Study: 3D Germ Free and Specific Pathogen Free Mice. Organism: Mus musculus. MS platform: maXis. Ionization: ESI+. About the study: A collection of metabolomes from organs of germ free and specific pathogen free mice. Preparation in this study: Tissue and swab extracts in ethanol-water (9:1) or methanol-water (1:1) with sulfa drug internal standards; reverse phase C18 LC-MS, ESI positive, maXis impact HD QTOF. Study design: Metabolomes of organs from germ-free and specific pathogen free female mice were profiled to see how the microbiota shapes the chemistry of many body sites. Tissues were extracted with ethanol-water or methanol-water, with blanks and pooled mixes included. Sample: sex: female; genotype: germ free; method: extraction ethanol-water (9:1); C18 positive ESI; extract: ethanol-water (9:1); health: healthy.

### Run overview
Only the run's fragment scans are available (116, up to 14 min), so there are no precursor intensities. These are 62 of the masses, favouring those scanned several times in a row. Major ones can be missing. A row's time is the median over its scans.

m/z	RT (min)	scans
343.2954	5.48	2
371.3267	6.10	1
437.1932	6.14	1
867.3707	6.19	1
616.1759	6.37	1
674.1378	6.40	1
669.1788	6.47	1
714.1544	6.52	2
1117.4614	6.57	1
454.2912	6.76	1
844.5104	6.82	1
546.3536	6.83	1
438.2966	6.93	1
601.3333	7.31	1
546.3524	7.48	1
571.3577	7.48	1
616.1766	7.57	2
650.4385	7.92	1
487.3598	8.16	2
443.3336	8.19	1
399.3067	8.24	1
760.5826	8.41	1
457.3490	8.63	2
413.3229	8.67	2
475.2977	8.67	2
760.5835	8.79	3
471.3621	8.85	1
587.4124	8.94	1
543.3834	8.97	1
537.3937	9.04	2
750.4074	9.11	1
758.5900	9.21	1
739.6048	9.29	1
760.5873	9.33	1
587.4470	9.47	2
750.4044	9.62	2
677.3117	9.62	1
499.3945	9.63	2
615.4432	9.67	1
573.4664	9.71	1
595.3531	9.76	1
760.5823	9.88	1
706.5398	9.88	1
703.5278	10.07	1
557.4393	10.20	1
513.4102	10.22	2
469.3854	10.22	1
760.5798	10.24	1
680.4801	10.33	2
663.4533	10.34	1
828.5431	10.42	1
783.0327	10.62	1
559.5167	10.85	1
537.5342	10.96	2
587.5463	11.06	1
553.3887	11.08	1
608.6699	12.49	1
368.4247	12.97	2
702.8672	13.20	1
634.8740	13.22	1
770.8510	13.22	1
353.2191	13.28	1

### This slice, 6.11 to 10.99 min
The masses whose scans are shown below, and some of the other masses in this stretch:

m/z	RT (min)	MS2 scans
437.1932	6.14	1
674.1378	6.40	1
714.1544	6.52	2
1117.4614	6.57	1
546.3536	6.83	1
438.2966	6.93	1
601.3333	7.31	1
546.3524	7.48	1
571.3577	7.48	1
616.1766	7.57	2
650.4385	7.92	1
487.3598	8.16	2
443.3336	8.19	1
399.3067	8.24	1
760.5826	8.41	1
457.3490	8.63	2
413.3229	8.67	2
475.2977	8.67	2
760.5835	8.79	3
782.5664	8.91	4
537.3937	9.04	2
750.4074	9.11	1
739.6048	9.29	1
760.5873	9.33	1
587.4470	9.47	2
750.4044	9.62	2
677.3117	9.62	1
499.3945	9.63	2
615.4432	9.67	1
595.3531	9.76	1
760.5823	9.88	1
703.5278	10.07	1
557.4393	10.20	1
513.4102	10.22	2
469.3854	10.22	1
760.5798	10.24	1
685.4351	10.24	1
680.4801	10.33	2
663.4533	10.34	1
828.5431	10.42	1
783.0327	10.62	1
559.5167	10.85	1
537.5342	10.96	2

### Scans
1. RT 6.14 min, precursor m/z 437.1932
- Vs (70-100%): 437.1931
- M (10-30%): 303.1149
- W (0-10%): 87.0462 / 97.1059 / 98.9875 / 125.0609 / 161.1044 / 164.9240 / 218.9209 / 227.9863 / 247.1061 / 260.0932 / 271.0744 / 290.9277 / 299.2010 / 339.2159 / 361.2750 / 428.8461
Ion formula probably C24H30NaO6+. This scan alone may not settle the call.

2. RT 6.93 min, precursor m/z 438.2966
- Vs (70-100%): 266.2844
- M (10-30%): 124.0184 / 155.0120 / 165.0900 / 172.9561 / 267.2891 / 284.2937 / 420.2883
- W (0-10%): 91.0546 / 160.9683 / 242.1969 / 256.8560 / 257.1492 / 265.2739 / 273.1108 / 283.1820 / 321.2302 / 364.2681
Tentatively the lipid LPE O-16:1 (C21H44NO6P, [M+H]+).
Fragment ions: 420.2883 = C21H43NO5P+; 284.2937 = C18H38NO+; 266.2844 = C18H36N+; 165.0900 = C10H13O2+; 91.0546 = C7H7+

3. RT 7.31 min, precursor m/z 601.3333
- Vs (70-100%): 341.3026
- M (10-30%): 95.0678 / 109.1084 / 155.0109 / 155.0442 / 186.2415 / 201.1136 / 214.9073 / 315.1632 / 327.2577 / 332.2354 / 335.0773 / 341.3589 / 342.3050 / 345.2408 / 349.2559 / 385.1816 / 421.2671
Composition C27H54O12P+; not identified further. This scan alone may not settle the call.

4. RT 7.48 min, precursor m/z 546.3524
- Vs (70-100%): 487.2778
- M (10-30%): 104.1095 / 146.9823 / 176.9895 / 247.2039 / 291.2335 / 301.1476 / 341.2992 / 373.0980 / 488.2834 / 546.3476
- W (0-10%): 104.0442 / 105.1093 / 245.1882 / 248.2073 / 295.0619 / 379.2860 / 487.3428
Tentatively the lipid LPC 18:0 or its isomer PC O-18:0 (C26H54NO7P, [M+Na]+).
Fragment ions: 546.3476 = precursor; 487.2778 = C23H45NaO7P+; 379.2860 = C23H39O4+; 291.2335 = C19H31O2+; 247.2039 = C15H28NaO+; 146.9823 = C2H5NaO4P+

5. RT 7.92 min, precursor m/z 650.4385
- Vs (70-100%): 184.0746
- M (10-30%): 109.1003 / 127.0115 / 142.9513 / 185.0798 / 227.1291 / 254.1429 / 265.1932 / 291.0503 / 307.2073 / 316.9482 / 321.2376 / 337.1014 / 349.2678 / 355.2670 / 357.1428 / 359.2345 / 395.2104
Tentatively the lipid PC 25:1;O (C33H64NO9P, [M+H]+).

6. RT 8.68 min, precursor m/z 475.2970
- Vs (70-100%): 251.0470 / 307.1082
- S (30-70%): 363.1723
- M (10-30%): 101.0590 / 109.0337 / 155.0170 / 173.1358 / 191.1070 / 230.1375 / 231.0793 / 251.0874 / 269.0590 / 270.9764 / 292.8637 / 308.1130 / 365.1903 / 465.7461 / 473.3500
Ion C28H44O4P+, likely [M+H]+ of C28H43O4P; structure open.

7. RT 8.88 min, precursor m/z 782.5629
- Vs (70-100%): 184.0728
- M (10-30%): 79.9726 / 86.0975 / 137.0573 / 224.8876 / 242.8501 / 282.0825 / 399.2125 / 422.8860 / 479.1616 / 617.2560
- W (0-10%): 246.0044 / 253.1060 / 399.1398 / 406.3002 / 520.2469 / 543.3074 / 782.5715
Tentatively the lipid PC 36:4 (C44H80NO8P, [M+H]+). This scan alone may not settle the call.
Fragment ions: 782.5715 = precursor; 543.3074 = C28H48O8P+; 253.1060 = C13H17O5+; 184.0728 = C5H15NO4P+

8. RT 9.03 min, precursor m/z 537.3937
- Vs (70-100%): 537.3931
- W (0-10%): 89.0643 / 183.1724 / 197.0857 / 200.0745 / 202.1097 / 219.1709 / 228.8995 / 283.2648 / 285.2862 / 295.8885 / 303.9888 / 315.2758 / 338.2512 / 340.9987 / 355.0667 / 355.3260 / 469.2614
Ion formula probably C35H53O4+. This scan alone may not settle the call.

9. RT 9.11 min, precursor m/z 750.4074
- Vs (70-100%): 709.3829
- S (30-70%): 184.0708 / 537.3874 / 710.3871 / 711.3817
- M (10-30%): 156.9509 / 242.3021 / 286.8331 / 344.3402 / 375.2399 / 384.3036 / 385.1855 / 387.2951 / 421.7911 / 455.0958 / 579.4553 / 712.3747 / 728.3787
No formula scored well. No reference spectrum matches.

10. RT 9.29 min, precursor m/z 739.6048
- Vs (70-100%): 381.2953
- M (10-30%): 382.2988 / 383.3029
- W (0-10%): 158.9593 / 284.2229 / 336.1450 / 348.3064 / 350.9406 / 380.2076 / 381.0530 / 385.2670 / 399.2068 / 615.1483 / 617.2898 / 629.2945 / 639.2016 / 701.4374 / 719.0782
Composition C42H84NaO8+; not identified further. This scan alone may not settle the call.
Fragment ions: 381.2953 = C21H42NaO4+

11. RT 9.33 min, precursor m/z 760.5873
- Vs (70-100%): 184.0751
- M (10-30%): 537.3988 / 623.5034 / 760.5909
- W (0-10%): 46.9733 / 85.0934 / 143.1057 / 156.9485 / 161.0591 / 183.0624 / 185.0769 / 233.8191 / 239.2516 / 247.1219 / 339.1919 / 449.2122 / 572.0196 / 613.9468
Probably PC 34:1, C42H82NO8P, as [M+H]+.
Fragment ions: 760.5909 = precursor; 339.1919 = C15H32O6P+; 184.0751 = C12H10NO+; 161.0591 = C10H9O2+; 143.1057 = C8H15O2+

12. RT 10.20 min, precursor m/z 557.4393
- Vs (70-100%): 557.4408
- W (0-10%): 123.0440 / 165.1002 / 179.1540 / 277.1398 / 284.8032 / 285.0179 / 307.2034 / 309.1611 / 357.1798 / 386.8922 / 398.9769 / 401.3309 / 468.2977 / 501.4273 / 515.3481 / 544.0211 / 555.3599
Ion formula probably C30H62NaO7+. Another ion of the same compound would help confirm this.

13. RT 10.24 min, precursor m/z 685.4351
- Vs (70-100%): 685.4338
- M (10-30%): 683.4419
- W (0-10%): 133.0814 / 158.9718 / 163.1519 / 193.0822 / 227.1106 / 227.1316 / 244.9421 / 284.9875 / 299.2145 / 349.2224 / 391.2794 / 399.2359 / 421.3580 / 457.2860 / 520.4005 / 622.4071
Ion formula probably C42H63NaO4P+. Another ion of the same compound would help confirm this.

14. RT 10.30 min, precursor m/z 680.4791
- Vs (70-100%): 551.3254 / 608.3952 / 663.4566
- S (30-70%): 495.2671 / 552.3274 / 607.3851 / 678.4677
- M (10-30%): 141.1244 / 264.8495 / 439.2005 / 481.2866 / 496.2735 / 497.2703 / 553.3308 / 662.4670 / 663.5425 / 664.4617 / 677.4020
Ion formula probably C42H67NO4P+.

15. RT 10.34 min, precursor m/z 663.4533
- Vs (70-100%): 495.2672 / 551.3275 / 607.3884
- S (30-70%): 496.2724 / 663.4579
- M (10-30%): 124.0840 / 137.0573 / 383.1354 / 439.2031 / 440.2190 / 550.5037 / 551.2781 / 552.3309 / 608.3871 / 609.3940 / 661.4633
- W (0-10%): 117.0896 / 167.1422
[M+H]+ of C42H63O4P; probably Tris(2,4-di-tert-butylphenyl)phosphate, CC(C)(C)c1ccc(OP(=O)(Oc2ccc(C(C)(C)C)cc2C(C)(C)C)Oc2ccc(C(C)(C)C)cc2C(C)(C)C)c(C(C)(C)C)c1 or a near isomer. Likely class: Organic phosphoric acids and derivatives.
Fragment ions: 663.4579 = precursor; 607.3884 = C38H56O4P+; 551.3275 = C34H48O4P+; 495.2672 = C30H40O4P+; 439.2031 = C26H32O4P+; 167.1422 = C11H19O+
Structure candidates for C42H63O4P [M+H]+, most likely first: 43% Tris(2,4-di-tert-butylphenyl)phosphate, CC(C)(C)c1ccc(OP(=O)(Oc2ccc(C(C)(C)C)cc2C(C)(C)C)Oc2ccc(C(C)(C)C)cc2C(C)(C)C)c(C(C)(C)C)c1; 57% other

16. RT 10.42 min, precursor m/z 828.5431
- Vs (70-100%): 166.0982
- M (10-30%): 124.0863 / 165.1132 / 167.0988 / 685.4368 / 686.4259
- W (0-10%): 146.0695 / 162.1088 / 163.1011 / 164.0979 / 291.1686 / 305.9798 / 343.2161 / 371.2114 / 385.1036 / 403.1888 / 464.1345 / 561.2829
Small ions: 124.0863 C6H10N3+. No formula scored well. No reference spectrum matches.

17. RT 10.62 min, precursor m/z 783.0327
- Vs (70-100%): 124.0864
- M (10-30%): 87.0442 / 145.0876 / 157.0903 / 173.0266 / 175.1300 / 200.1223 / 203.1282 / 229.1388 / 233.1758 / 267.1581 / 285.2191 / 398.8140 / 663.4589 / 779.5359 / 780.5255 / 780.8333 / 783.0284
Small ions: 124.0864 C6H10N3+, 87.0442 C4H7O2+. No formula scored well. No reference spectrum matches.

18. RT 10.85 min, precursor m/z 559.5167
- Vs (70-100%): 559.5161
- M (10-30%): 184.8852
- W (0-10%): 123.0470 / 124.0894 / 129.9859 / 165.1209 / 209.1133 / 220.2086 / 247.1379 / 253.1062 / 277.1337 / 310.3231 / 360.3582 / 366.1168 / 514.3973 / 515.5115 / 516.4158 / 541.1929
Ion formula probably C34H68N2NaO2+. Another ion of the same compound would help confirm this.

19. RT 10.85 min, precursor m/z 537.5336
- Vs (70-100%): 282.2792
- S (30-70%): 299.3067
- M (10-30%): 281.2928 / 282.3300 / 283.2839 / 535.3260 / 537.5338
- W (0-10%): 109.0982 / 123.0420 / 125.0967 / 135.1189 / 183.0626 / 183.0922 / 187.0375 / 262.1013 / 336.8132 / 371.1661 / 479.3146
Ion formula probably C34H69N2O2+.
Fragment ions: 537.5338 = precursor; 299.3067 = C18H39N2O+; 282.2792 = C18H36NO+; 125.0967 = C8H13O+
Structure candidates for C34H68N2O2 [M+H]+, most likely first: 27% N-[2-(hexadecanoylamino)ethyl]hexadecanamide, CCCCCCCCCCCCCCCC(=O)NCCNC(=O)CCCCCCCCCCCCCCC; 5% 2-hexyl-N-[2-(2-hexyldecanoylamino)ethyl]decanamide, CCCCCCCCC(CCCCCC)C(=O)NCCNC(=O)C(CCCCCC)CCCCCCCC; 68% other

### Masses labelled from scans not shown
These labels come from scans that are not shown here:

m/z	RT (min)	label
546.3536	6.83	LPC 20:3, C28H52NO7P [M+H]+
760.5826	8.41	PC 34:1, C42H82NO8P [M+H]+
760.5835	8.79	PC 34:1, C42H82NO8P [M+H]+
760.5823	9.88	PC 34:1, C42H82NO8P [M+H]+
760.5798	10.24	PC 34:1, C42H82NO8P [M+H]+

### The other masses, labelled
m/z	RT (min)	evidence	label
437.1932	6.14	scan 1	tentatively C24H30NaO6+
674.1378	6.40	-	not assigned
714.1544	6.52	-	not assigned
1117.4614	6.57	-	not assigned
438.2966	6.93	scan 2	tentatively LPE O-16:1, C21H44NO6P [M+H]+
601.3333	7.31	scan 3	probably C27H54O12P+
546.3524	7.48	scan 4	tentatively LPC 18:0 or its isomer PC O-18:0, C26H54NO7P [M+Na]+
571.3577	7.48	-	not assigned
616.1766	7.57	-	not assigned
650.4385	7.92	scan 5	tentatively PC 25:1;O, C33H64NO9P [M+H]+
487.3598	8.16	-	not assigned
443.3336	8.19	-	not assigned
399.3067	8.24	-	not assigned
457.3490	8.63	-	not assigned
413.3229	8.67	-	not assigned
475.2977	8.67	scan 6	probably C28H43O4P [M+H]+
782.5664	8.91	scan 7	tentatively PC 36:4, C44H80NO8P [M+H]+
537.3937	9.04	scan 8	tentatively C35H53O4+
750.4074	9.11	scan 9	not assigned
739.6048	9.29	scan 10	probably C42H84NaO8+
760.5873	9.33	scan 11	likely PC 34:1, C42H82NO8P [M+H]+
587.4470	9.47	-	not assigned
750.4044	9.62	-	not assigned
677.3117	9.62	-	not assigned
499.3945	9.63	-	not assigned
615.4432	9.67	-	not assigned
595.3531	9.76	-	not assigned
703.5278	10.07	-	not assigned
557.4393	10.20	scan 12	tentatively C30H62NaO7+
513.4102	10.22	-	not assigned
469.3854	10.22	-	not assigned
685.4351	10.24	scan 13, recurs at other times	tentatively C42H63NaO4P+ (perhaps background, or a peak's tail)
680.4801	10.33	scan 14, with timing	probably [M+NH4]+ of the molecule that gives 663.4533 (likely Tris(2,4-di-tert-butylphenyl)phosphate or an isomer), usually a lab contaminant
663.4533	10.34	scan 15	likely Tris(2,4-di-tert-butylphenyl)phosphate or an isomer, C42H63O4P [M+H]+, usually a lab contaminant
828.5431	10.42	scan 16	not assigned
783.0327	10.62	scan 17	not assigned
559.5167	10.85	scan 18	tentatively C34H68N2NaO2+
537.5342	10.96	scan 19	tentatively C34H69N2O2+

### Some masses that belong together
- At 10.34 min, 2 masses probably come from one molecule, likely Tris(2,4-di-tert-butylphenyl)phosphate or an isomer (C42H63O4P), usually a lab contaminant: 663.4533 [M+H]+ and 680.4801 [M+NH4]+.